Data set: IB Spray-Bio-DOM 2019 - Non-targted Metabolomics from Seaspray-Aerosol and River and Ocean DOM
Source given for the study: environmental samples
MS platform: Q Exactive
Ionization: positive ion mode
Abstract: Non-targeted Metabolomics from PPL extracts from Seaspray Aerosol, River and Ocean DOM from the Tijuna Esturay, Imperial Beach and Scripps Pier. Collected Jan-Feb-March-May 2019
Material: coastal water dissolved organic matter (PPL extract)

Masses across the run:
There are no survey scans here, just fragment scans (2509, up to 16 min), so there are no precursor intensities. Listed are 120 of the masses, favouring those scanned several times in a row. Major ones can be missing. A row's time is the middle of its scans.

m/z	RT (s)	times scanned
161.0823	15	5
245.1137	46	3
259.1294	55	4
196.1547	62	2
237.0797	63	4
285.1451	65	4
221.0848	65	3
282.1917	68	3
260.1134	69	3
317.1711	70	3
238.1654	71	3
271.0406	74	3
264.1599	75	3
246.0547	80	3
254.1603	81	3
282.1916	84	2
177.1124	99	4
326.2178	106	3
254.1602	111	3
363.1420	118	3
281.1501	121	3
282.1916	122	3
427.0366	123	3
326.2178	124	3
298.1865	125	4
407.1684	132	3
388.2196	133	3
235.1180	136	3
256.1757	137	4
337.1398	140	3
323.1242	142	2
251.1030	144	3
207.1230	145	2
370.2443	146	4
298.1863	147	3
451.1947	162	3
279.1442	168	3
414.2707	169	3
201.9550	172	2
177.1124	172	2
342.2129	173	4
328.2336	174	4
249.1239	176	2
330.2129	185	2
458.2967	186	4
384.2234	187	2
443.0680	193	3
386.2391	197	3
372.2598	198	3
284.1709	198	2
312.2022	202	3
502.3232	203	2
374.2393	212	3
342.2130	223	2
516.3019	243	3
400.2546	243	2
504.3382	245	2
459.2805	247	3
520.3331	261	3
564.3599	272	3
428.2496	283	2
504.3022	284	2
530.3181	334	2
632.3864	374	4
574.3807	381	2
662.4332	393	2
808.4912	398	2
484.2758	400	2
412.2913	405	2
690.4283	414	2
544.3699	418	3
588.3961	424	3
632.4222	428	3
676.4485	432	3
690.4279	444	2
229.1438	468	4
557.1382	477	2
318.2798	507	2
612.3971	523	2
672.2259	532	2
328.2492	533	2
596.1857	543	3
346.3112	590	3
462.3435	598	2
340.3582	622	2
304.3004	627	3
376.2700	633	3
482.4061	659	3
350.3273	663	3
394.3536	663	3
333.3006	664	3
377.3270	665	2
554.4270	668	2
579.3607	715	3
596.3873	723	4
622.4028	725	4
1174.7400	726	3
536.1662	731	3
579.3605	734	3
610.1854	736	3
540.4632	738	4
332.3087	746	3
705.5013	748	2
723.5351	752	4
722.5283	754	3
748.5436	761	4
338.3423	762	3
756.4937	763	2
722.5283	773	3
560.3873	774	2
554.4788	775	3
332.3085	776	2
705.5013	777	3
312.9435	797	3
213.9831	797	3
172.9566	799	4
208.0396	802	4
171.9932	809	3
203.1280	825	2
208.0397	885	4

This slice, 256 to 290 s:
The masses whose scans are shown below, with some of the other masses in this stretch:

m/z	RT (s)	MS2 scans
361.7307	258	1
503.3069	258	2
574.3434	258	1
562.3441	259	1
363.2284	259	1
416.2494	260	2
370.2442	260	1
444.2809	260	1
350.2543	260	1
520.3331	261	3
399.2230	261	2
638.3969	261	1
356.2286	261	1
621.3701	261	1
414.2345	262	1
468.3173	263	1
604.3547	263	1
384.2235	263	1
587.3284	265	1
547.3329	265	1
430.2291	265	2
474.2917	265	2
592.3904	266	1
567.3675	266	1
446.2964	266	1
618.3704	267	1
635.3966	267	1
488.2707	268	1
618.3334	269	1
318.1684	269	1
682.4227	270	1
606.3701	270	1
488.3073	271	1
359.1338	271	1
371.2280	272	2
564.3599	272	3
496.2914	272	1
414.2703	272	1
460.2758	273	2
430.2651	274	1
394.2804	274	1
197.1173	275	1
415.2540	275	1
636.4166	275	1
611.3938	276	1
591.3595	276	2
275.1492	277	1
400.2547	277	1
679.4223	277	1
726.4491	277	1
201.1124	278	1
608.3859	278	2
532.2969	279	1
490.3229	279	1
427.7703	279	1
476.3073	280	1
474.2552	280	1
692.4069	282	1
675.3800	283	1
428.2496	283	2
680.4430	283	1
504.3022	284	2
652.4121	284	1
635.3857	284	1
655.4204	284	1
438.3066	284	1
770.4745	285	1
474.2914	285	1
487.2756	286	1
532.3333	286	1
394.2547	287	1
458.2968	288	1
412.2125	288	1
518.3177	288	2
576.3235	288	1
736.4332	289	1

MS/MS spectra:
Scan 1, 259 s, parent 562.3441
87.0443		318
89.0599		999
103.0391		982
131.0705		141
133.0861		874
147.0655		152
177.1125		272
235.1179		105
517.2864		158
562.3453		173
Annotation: C24H52NO13+; most likely C24H48O13 as [M+NH4]+. No structure assigned. Likely class: Carboxylic acids and derivatives.
Assigned peaks: m/z 562.3453 precursor; m/z 517.2864 C22H45O13+ (C2H7N lost); m/z 235.1179 C10H19O6+; m/z 177.1125 C8H17O4+; m/z 147.0655 C6H11O4+; m/z 131.0705 C6H11O3+; m/z 103.0391 C4H7O3+; m/z 89.0599 C4H9O2+; m/z 87.0443 C4H7O2+
Candidates for C24H48O13 [M+NH4]+, with the chance of each: CCOC(=O)COCCOCCOCCOCCOCCOCCOCCOCCOCCOCCO (in silico): 0.19; COC(=O)CCOCCOCCOCCOCCOCCOCCOCCOCCOCCOCCO: 0.03; none of these: 0.78

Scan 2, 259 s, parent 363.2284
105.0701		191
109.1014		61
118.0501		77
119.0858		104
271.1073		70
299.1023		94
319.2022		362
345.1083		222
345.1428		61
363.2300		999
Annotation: The ion is C20H31N2O4+.
Assigned peaks: m/z 363.2300 precursor; m/z 319.2022 C18H27N2O3+ (C2H4O lost); m/z 119.0858 C9H11+; m/z 118.0501 C4H8NO3+; m/z 109.1014 C8H13+; m/z 105.0701 C8H9+

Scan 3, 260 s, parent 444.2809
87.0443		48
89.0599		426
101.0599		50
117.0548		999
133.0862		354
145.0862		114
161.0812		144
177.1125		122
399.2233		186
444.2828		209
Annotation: The ion is C19H42NO10+.
Assigned peaks: m/z 444.2828 precursor; m/z 399.2233 C17H35O10+ (C2H7N lost); m/z 177.1125 C8H17O4+; m/z 161.0812 C7H13O4+; m/z 145.0862 C7H13O3+; m/z 117.0548 C5H9O3+; m/z 101.0599 C5H9O2+; m/z 89.0599 C4H9O2+; m/z 87.0443 C4H7O2+

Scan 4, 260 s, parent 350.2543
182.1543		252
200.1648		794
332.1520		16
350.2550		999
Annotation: The ion is C17H36NO6+.
Assigned peaks: m/z 350.2550 precursor; m/z 200.1648 C11H22NO2+; m/z 182.1543 C11H20NO+

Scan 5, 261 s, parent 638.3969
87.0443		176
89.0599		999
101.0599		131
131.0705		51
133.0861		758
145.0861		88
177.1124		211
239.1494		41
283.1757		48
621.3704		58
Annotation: C27H60NO15+; most likely C27H56O15 as [M+NH4]+. No structure assigned. Likely class: Glycerolipids.
Assigned peaks: m/z 621.3704 C27H57O15+ (NH3 lost); m/z 283.1757 C12H27O7+; m/z 239.1494 C10H23O6+; m/z 177.1124 C8H17O4+; m/z 145.0861 C7H13O3+; m/z 131.0705 C6H11O3+; m/z 101.0599 C5H9O2+; m/z 89.0599 C4H9O2+; m/z 87.0443 C4H7O2+
Candidates for C27H56O15 [M+NH4]+, with the chance of each: OCCOCCOCCOCCOCCOCCOCCOCCOCCOCCOCCOCOCCOCCO: 0.11; OCCOCCOCCOCCOCCOCCOCC(O)COCCOCCOCCOCCOCCOCCO (in silico): 0.10; none of these: 0.79

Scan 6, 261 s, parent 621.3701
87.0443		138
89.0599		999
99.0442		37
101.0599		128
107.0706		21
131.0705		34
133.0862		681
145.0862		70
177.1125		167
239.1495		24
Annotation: Comes out with scan 5, and together they fit one molecule, C27H56O15, as [M+NH4]+ there and [M+H]+ here. So this ion is probably C27H57O15+.
Assigned peaks: m/z 177.1125 C8H17O4+; m/z 145.0862 C7H13O3+; m/z 101.0599 C5H9O2+; m/z 89.0599 C4H9O2+; m/z 87.0443 C4H7O2+

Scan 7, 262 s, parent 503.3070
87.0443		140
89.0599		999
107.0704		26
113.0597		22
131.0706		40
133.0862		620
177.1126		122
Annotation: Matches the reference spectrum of undecaethylene glycol. Formula C22H46O12, ion [M+H]+, structure OCCOCCOCCOCCOCCOCCOCCOCCOCCOCCOCCO.
Assigned peaks: m/z 177.1126 C8H17O4+ (*CCOCCOCCOCCO); m/z 131.0706 C6H11O3+; m/z 107.0704 C4H11O3+ (*OCCOCCO); m/z 89.0599 C4H9O2+ (*CCOCCO); m/z 87.0443 C4H7O2+

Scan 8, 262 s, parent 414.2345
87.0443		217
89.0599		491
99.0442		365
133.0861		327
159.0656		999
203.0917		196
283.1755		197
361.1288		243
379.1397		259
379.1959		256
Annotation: C17H36NO10+; most likely C17H32O10 as [M+NH4]+. No structure assigned. A better scan would help confirm this.
Assigned peaks: m/z 283.1755 C12H27O7+; m/z 203.0917 C9H15O5+; m/z 159.0656 C7H11O4+; m/z 99.0442 C5H7O2+; m/z 89.0599 C4H9O2+; m/z 87.0443 C4H7O2+
Candidates for C17H32O10 [M+NH4]+, with the chance of each: O=C(O)CCCC(=O)OCCOCCOCCOCCOCCOCCO (in silico): 0.13; none of these: 0.87

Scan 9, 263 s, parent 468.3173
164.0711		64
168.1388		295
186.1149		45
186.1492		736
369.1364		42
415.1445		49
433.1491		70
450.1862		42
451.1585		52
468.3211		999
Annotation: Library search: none. Ranked ion formulas (unconfirmed): C22H46NO9+ 0.40. Small ions: 168.1388 C10H18NO+.

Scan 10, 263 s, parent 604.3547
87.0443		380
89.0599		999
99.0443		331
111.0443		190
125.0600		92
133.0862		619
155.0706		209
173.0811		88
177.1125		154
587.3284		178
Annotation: C26H54NO14+; most likely C26H50O14 as [M+NH4]+. No structure assigned.
Assigned peaks: m/z 587.3284 C26H51O14+ (NH3 lost); m/z 177.1125 C8H17O4+; m/z 173.0811 C8H13O4+; m/z 155.0706 C8H11O3+; m/z 125.0600 C7H9O2+; m/z 111.0443 C6H7O2+; m/z 99.0443 C5H7O2+; m/z 89.0599 C4H9O2+; m/z 87.0443 C4H7O2+

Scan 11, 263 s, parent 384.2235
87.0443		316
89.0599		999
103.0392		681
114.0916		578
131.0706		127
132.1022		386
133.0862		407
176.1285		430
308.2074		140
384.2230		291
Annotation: Tentative composition C16H34NO9+.
Assigned peaks: m/z 384.2230 precursor; m/z 308.2074 C14H30NO6+ (C2H4O3 lost); m/z 176.1285 C8H18NO3+; m/z 131.0706 C6H11O3+; m/z 103.0392 C4H7O3+; m/z 89.0599 C4H9O2+; m/z 87.0443 C4H7O2+

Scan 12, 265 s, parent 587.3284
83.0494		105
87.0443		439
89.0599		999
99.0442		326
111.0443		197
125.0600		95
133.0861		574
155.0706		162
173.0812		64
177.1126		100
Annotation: Appears at about the same time as scan 10, and together they fit one molecule, C26H50O14, as [M+NH4]+ there and [M+H]+ here. That would make the ion C26H51O14+.
Assigned peaks: m/z 177.1126 C8H17O4+; m/z 173.0812 C8H13O4+; m/z 155.0706 C8H11O3+; m/z 125.0600 C7H9O2+; m/z 111.0443 C6H7O2+; m/z 99.0442 C5H7O2+; m/z 89.0599 C4H9O2+; m/z 87.0443 C4H7O2+; m/z 83.0494 C5H7O+

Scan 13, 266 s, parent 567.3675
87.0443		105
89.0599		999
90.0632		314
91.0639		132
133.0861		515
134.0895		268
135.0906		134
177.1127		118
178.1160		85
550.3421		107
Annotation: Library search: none. No formula scored well. Mass differences fit NH3 to 550.3421. Small ions: 89.0599 C4H9O2+, 87.0443 C4H7O2+.

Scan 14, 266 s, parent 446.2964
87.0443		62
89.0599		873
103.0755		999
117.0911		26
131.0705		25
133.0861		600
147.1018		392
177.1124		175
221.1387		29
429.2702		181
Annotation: C19H44NO10+; most likely C19H40O10 as [M+NH4]+. No structure assigned. Likely class: Organooxygen compounds.
Assigned peaks: m/z 429.2702 C19H41O10+ (NH3 lost); m/z 177.1124 C8H17O4+; m/z 147.1018 C7H15O3+; m/z 103.0755 C5H11O2+; m/z 89.0599 C4H9O2+; m/z 87.0443 C4H7O2+
Candidates for C19H40O10 [M+NH4]+, with the chance of each: nonaethylene glycol monomethyl ether, COCCOCCOCCOCCOCCOCCOCCOCCOCCO: 0.50; none of these: 0.50

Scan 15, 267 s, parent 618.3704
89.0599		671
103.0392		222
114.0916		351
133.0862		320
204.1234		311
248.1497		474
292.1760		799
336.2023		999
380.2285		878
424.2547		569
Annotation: C27H56NO14+; most likely C27H55NO14 as [M+H]+. No structure assigned.
Assigned peaks: m/z 424.2547 C19H38NO9+; m/z 380.2285 C17H34NO8+; m/z 336.2023 C15H30NO7+; m/z 292.1760 C13H26NO6+; m/z 248.1497 C11H22NO5+; m/z 204.1234 C9H18NO4+; m/z 114.0916 C6H12NO+; m/z 103.0392 C4H7O3+; m/z 89.0599 C4H9O2+

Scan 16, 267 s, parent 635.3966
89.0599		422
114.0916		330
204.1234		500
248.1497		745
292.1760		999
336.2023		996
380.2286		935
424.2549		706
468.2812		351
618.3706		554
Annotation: Appears at about the same time as scan 15, and the two masses fit one molecule, C27H55NO14, as [M+H]+ there and [M+NH4]+ here. The ion is then C27H59N2O14+.
Assigned peaks: m/z 618.3706 C27H56NO14+ (NH3 lost); m/z 336.2023 C15H30NO7+; m/z 292.1760 C13H26NO6+; m/z 248.1497 C11H22NO5+; m/z 204.1234 C9H18NO4+; m/z 114.0916 C6H12NO+; m/z 89.0599 C4H9O2+

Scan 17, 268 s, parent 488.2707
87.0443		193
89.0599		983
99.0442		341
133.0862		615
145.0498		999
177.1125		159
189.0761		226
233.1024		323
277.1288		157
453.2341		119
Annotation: C20H42NO12+; most likely C20H38O12 as [M+NH4]+. No structure assigned.
Assigned peaks: m/z 453.2341 C20H37O11+ (H2O + NH3 lost); m/z 233.1024 C10H17O6+; m/z 189.0761 C8H13O5+; m/z 177.1125 C8H17O4+; m/z 145.0498 C6H9O4+; m/z 99.0442 C5H7O2+; m/z 89.0599 C4H9O2+; m/z 87.0443 C4H7O2+
Candidates for C20H38O12 [M+NH4]+, with the chance of each: O=C(O)CCC(=O)OCCOCCOCCOCCOCCOCCOCCOCCO (in silico): 0.19; none of these: 0.81

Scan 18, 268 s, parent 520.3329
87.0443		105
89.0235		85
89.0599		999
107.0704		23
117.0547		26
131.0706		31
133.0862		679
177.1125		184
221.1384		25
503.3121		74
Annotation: Comes out with scan 7, and the two masses fit one molecule, C22H46O12, as [M+H]+ there and [M+NH4]+ here. Level 2: undecaethylene glycol | C22H46O12 | [M+NH4]+ | O(CCOCCOCCOCCO)CCOCCOCCOCCOCCOCCOCCO. (Organic oxygen compounds > Organooxygen compounds).
Assigned peaks: m/z 221.1384 C10H21O5+ (*CCOCCOCCOCCOCCO); m/z 177.1125 C8H17O4+ (*CCOCCOCCOCCO); m/z 131.0706 C6H11O3+; m/z 89.0599 C4H9O2+ (*CCOCCO); m/z 87.0443 C4H7O2+

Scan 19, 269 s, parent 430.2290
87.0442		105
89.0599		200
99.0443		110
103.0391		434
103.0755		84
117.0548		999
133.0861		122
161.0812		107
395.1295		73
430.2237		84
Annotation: C17H36NO11+; most likely C17H32O11 as [M+NH4]+. No structure assigned. Likely class: Carboxylic acids and derivatives.
Assigned peaks: m/z 161.0812 C7H13O4+; m/z 117.0548 C5H9O3+; m/z 103.0755 C5H11O2+; m/z 103.0391 C4H7O3+; m/z 99.0443 C5H7O2+; m/z 89.0599 C4H9O2+; m/z 87.0442 C4H7O2+
Candidates for C17H32O11 [M+NH4]+, with the chance of each: COC(=O)COCCOCCOCCOCCOCCOCCOCC(=O)O: 0.44; none of these: 0.56

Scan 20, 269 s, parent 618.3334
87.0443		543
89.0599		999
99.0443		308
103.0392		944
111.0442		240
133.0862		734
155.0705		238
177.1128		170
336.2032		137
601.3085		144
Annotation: C26H52NO15+; most likely C26H48O15 as [M+NH4]+. No structure assigned. Likely class: Furofurans.
Assigned peaks: m/z 601.3085 C26H49O15+ (NH3 lost); m/z 336.2032 C15H30NO7+; m/z 177.1128 C8H17O4+; m/z 155.0705 C8H11O3+; m/z 111.0442 C6H7O2+; m/z 103.0392 C4H7O3+; m/z 99.0443 C5H7O2+; m/z 89.0599 C4H9O2+; m/z 87.0443 C4H7O2+

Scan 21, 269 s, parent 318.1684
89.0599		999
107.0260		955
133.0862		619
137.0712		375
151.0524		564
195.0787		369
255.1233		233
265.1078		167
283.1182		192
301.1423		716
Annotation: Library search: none. No formula scored well. Mass differences fit NH3 to 301.1423. Small ions: 137.0712 C7H9N2O+, 89.0599 C4H9O2+.

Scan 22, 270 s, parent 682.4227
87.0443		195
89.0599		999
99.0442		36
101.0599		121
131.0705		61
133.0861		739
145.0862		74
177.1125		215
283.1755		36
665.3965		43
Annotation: C29H64NO16+; most likely C29H60O16 as [M+NH4]+. No structure assigned.
Assigned peaks: m/z 665.3965 C29H61O16+ (NH3 lost); m/z 177.1125 C8H17O4+; m/z 145.0862 C7H13O3+; m/z 131.0705 C6H11O3+; m/z 101.0599 C5H9O2+; m/z 89.0599 C4H9O2+; m/z 87.0443 C4H7O2+
Candidates for C29H60O16 [M+NH4]+, with the chance of each: OCCOCCOCCOCCOCCOCCOCCOCC(O)COCCOCCOCCOCCOCCOCCO (in silico): 0.09; COC(O)COCCOCCOCCOCCOCCOCCOCCOCCOCCOCCOCCOCCOCCO: 0.05; OCCOCCOCCOCCOCCOCCOCC(O)CC(O)COCCOCCOCCOCCOCCOCCO (in silico): 0.03; none of these: 0.83

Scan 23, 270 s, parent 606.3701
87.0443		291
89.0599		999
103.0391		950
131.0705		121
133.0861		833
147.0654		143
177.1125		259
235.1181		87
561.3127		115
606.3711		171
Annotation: C26H56NO14+; most likely C26H52O14 as [M+NH4]+. No structure assigned.
Assigned peaks: m/z 606.3711 precursor; m/z 561.3127 C24H49O14+ (C2H7N lost); m/z 235.1181 C10H19O6+; m/z 177.1125 C8H17O4+; m/z 147.0654 C6H11O4+; m/z 131.0705 C6H11O3+; m/z 103.0391 C4H7O3+; m/z 89.0599 C4H9O2+; m/z 87.0443 C4H7O2+
Candidates for C26H52O14 [M+NH4]+, with the chance of each: CCOC(=O)COCCOCCOCCOCCOCCOCCOCCOCCOCCOCCOCCO (in silico): 0.11; COC(=O)CCOCCOCCOCCOCCOCCOCCOCCOCCOCCOCCOCCO: 0.06; none of these: 0.83

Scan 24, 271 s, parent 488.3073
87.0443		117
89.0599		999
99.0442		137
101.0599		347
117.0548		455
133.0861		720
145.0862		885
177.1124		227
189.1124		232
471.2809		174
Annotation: Tentatively CCOC(=O)CCOCCOCCOCCOCCOCCOCCOCCOCCO (C21H42O11, [M+NH4]+).
Assigned peaks: m/z 471.2809 C21H43O11+ (NH3 lost); m/z 189.1124 C9H17O4+; m/z 177.1124 C8H17O4+; m/z 145.0862 C7H13O3+; m/z 117.0548 C5H9O3+; m/z 101.0599 C5H9O2+; m/z 99.0442 C5H7O2+; m/z 89.0599 C4H9O2+; m/z 87.0443 C4H7O2+
Candidates for C21H42O11 [M+NH4]+, with the chance of each: CCOC(=O)CCOCCOCCOCCOCCOCCOCCOCCOCCO: 0.63; none of these: 0.37

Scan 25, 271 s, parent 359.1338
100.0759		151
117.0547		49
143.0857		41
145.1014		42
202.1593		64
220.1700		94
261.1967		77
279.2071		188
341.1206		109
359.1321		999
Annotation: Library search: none. No formula scored well. Small ions: 145.1014 C11H13+, 143.0857 C11H11+, 117.0547 C5H9O3+, 100.0759 C5H10NO+.

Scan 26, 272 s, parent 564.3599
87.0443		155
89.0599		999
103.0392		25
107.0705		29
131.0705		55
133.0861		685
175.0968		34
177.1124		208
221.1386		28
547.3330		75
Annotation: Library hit: dodecaethylene glycol; C24H50O13; [M+NH4]+; C(O)COCCOCCOCCOCCOCCOCCOCCOCCOCCOCCOCCO. Class: Organic oxygen compounds > Organooxygen compounds.
Assigned peaks: m/z 547.3330 C24H51O13+ (NH3 lost); m/z 221.1386 C10H21O5+ (*CCOCCOCCOCCOCCO); m/z 177.1124 C8H17O4+ (*CCOCCOCCOCCO); m/z 175.0968 C8H15O4+; m/z 131.0705 C6H11O3+; m/z 89.0599 C4H9O2+ (*CCOCCO); m/z 87.0443 C4H7O2+

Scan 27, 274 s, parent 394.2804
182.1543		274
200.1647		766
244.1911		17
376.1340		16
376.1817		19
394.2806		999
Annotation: [M+H]+ of C19H39NO7, probably O=C(CCCCCCCCO)NCCOCCOCCOCCOCCO.
Assigned peaks: m/z 394.2806 precursor; m/z 200.1647 C11H22NO2+ (*CCNC(=O)CCCCCCCCO); m/z 182.1543 C11H20NO+
Candidates for C19H39NO7 [M+H]+, with the chance of each: O=C(CCCCCCCCO)NCCOCCOCCOCCOCCO: 0.72; none of these: 0.28

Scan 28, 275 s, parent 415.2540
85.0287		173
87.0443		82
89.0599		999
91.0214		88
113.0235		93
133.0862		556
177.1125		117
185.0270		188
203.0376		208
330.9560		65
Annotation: [M+H]+ of C18H38O10, probably Nonaethylene glycol, OCCOCCOCCOCCOCCOCCOCCOCCOCCO.
Assigned peaks: m/z 177.1125 C8H17O4+ (*CCOCCOCCOCCO); m/z 113.0235 C5H5O3+; m/z 89.0599 C4H9O2+ (*CCOCCO); m/z 87.0443 C4H7O2+; m/z 85.0287 C4H5O2+
Candidates for C18H38O10 [M+H]+, with the chance of each: Nonaethylene glycol, OCCOCCOCCOCCOCCOCCOCCOCCOCCO: 0.73; none of these: 0.27

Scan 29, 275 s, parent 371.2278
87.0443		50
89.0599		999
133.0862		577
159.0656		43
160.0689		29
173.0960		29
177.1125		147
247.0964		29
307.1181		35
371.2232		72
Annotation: Tentatively Octaethylene glycol, OCCOCCOCCOCCOCCOCCOCCOCCO (C16H34O9, [M+H]+).
Assigned peaks: m/z 177.1125 C8H17O4+; m/z 159.0656 C7H11O4+; m/z 89.0599 C4H9O2+; m/z 87.0443 C4H7O2+
Candidates for C16H34O9 [M+H]+, with the chance of each: Octaethylene glycol, OCCOCCOCCOCCOCCOCCOCCOCCO: 0.63; none of these: 0.37

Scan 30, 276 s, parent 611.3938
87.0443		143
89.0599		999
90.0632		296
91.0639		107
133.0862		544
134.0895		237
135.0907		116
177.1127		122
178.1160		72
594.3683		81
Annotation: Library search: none. No formula scored well. Small ions: 89.0599 C4H9O2+, 87.0443 C4H7O2+.

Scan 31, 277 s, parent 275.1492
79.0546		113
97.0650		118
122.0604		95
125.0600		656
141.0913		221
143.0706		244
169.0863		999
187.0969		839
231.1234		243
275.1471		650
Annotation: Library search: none. Ranked ion formulas (unconfirmed): C13H23O6+ 0.77. The first would be C13H22O6 as [M+H]+. Under C13H23O6+: fragments: 231.1234 C11H19O5+, 187.0969 C9H15O4+, 169.0863 C9H13O3+, 143.0706 C7H11O3+, 141.0913 C8H13O2+, 125.0600 C7H9O2+, 97.0650 C6H9O+, 79.0546 C6H7+.

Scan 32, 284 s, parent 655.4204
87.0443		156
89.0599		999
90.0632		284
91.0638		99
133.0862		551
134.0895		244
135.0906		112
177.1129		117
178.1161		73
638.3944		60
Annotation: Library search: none. No formula scored well. Small ions: 89.0599 C4H9O2+, 87.0443 C4H7O2+.

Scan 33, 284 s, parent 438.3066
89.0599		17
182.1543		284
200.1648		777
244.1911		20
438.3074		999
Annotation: C21H44NO8+; most likely C21H43NO8 as [M+H]+. No structure assigned.
Assigned peaks: m/z 438.3074 precursor; m/z 200.1648 C11H22NO2+; m/z 182.1543 C11H20NO+
Candidates for C21H43NO8 [M+H]+, with the chance of each: O=C(CCCCCCCCO)NCCOCCOCCOCCOCCOCCO (in silico): 0.14; none of these: 0.86

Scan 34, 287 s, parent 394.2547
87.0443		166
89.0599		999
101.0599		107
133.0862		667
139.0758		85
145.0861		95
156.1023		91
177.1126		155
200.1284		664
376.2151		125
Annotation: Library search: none. No formula scored well. Small ions: 156.1023 C8H14NO2+, 145.0861 C7H13O3+, 139.0758 C8H11O2+, 101.0599 C5H9O2+, 89.0599 C4H9O2+, 87.0443 C4H7O2+.

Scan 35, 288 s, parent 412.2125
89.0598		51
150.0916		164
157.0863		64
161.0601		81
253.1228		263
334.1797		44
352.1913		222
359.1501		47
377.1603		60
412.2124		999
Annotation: Tentative composition C24H30NO5+.
Assigned peaks: m/z 412.2124 precursor; m/z 352.1913 C22H26NO3+ (C2H4O2 lost); m/z 253.1228 C17H17O2+; m/z 161.0601 C10H9O2+; m/z 157.0863 C8H13O3+; m/z 150.0916 C9H12NO+

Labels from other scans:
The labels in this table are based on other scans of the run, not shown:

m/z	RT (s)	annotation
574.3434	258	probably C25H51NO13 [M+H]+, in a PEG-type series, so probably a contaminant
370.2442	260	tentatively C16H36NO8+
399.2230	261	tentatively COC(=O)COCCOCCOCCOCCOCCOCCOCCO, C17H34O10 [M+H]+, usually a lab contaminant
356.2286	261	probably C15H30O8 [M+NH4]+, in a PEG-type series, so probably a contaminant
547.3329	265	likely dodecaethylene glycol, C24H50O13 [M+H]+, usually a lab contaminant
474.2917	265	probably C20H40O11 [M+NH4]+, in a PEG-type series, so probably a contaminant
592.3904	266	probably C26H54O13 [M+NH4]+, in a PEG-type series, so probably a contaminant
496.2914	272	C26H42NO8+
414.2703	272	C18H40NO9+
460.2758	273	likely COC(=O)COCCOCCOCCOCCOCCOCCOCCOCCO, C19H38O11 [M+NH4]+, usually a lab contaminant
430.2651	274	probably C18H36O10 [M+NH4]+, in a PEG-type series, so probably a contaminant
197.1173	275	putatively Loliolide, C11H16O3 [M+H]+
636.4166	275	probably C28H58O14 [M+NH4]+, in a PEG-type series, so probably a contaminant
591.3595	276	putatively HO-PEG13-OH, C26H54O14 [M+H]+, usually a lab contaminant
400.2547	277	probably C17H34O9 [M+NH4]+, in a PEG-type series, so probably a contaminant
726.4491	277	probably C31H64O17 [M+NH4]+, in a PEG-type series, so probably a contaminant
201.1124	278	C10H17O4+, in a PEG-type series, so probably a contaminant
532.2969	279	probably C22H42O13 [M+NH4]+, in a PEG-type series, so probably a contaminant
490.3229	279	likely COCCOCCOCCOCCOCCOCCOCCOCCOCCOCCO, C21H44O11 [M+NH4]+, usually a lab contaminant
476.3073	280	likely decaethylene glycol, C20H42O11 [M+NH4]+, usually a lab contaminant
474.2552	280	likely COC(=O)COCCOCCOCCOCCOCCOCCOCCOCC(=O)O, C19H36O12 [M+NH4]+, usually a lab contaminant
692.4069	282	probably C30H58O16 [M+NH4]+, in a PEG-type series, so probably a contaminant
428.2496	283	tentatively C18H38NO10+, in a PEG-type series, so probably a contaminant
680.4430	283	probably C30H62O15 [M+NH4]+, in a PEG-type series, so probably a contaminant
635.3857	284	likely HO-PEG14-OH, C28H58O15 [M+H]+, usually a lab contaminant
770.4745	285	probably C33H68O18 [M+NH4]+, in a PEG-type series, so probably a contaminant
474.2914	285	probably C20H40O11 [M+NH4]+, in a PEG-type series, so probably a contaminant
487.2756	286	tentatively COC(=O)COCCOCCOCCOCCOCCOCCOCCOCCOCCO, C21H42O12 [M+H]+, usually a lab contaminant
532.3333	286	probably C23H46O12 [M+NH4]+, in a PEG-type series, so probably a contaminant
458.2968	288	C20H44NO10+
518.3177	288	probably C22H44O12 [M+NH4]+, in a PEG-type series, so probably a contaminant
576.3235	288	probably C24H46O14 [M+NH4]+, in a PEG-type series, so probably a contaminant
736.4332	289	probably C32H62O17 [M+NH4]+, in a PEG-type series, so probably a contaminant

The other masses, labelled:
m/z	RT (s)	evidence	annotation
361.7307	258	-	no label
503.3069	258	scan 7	putatively undecaethylene glycol, C22H46O12 [M+H]+, usually a lab contaminant
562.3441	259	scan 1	probably C24H48O13 [M+NH4]+, in a PEG-type series, so probably a contaminant
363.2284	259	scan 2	C20H31N2O4+
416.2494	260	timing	probably [M+NH4]+ of the molecule that gives 399.2230 (tentatively COC(=O)COCCOCCOCCOCCOCCOCCOCCO), usually a lab contaminant
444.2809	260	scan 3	C19H42NO10+, in a PEG-type series, so probably a contaminant
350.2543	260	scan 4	C17H36NO6+, in a PEG-type series, so probably a contaminant
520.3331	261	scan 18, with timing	probably [M+NH4]+ of the molecule that gives 503.3069 (putatively undecaethylene glycol), usually a lab contaminant
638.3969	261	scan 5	probably C27H56O15 [M+NH4]+, in a PEG-type series, so probably a contaminant
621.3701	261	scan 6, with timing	probably [M+H]+ of the molecule that gives 638.3969 (C27H56O15), in a PEG-type series, so probably a contaminant
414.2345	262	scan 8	probably C17H32O10 [M+NH4]+
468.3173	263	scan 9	no label
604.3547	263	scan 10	probably C26H50O14 [M+NH4]+, in a PEG-type series, so probably a contaminant
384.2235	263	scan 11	tentatively C16H34NO9+, in a PEG-type series, so probably a contaminant
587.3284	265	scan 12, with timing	probably [M+H]+ of the molecule that gives 604.3547 (C26H50O14), in a PEG-type series, so probably a contaminant
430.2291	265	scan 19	probably C17H32O11 [M+NH4]+
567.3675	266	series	probably a PEG-type polymer or detergent, one of a series 44.026 Da apart in neutral mass
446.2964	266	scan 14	probably C19H40O10 [M+NH4]+, in a PEG-type series, so probably a contaminant
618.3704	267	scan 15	probably C27H55NO14 [M+H]+, in a PEG-type series, so probably a contaminant
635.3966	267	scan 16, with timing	probably [M+NH4]+ of the molecule that gives 618.3704 (C27H55NO14), in a PEG-type series, so probably a contaminant
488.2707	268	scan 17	probably C20H38O12 [M+NH4]+, in a PEG-type series, so probably a contaminant
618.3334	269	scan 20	probably C26H48O15 [M+NH4]+
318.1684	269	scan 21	no label
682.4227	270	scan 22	probably C29H60O16 [M+NH4]+, in a PEG-type series, so probably a contaminant
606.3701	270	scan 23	probably C26H52O14 [M+NH4]+, in a PEG-type series, so probably a contaminant
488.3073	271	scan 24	tentatively CCOC(=O)CCOCCOCCOCCOCCOCCOCCOCCOCCO, C21H42O11 [M+NH4]+, usually a lab contaminant
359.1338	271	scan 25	no label
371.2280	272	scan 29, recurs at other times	tentatively Octaethylene glycol, C16H34O9 [M+H]+, usually a lab contaminant (perhaps background, or a peak's tail)
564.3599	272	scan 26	putatively dodecaethylene glycol, C24H50O13 [M+NH4]+, usually a lab contaminant
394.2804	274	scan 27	likely O=C(CCCCCCCCO)NCCOCCOCCOCCOCCO, C19H39NO7 [M+H]+, usually a lab contaminant
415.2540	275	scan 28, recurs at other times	likely Nonaethylene glycol, C18H38O10 [M+H]+, usually a lab contaminant (perhaps background, or a peak's tail)
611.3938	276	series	probably a PEG-type polymer or detergent, one of a series 44.026 Da apart in neutral mass
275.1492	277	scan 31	no label
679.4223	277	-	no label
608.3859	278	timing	probably [M+NH4]+ of the molecule that gives 591.3595 (putatively HO-PEG13-OH), usually a lab contaminant
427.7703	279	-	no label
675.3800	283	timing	probably [M+H]+ of the molecule that gives 692.4069 (C30H58O16), in a PEG-type series, so probably a contaminant
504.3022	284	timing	probably [M+NH4]+ of the molecule that gives 487.2756 (tentatively COC(=O)COCCOCCOCCOCCOCCOCCOCCOCCOCCO), usually a lab contaminant
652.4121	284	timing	probably [M+NH4]+ of the molecule that gives 635.3857 (likely HO-PEG14-OH), usually a lab contaminant
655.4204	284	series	probably a PEG-type polymer or detergent, one of a series 44.026 Da apart in neutral mass
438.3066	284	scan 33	probably C21H43NO8 [M+H]+, in a PEG-type series, so probably a contaminant
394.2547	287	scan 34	no label
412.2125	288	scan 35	tentatively C24H30NO5+

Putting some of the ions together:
- At 258 s, 2 masses probably come from one molecule, putatively undecaethylene glycol (C22H46O12), usually a lab contaminant: 503.3069 [M+H]+ and 520.3331 [M+NH4]+.
- At 261 s, 2 masses probably come from one molecule, tentatively COC(=O)COCCOCCOCCOCCOCCOCCOCCO (C17H34O10), usually a lab contaminant: 399.2230 [M+H]+ and 416.2494 [M+NH4]+.
- At 261 s, 2 masses probably come from one molecule, C27H56O15, in a PEG-type series, so probably a contaminant: 638.3969 [M+NH4]+ and 621.3701 [M+H]+.
- At 263 s, 2 masses probably come from one molecule, C26H50O14, in a PEG-type series, so probably a contaminant: 604.3547 [M+NH4]+ and 587.3284 [M+H]+.
- At 267 s, 2 masses probably come from one molecule, C27H55NO14, in a PEG-type series, so probably a contaminant: 618.3704 [M+H]+ and 635.3966 [M+NH4]+.
- At 276 s, 2 masses probably come from one molecule, putatively HO-PEG13-OH (C26H54O14), usually a lab contaminant: 591.3595 [M+H]+ and 608.3859 [M+NH4]+.
- At 282 s, 2 masses probably come from one molecule, C30H58O16, in a PEG-type series, so probably a contaminant: 692.4069 [M+NH4]+ and 675.3800 [M+H]+.
- At 284 s, 2 masses probably come from one molecule, likely HO-PEG14-OH (C28H58O15), usually a lab contaminant: 635.3857 [M+H]+ and 652.4121 [M+NH4]+.
- At 286 s, 2 masses probably come from one molecule, tentatively COC(=O)COCCOCCOCCOCCOCCOCCOCCOCCOCCO (C21H42O12), usually a lab contaminant: 487.2756 [M+H]+ and 504.3022 [M+NH4]+.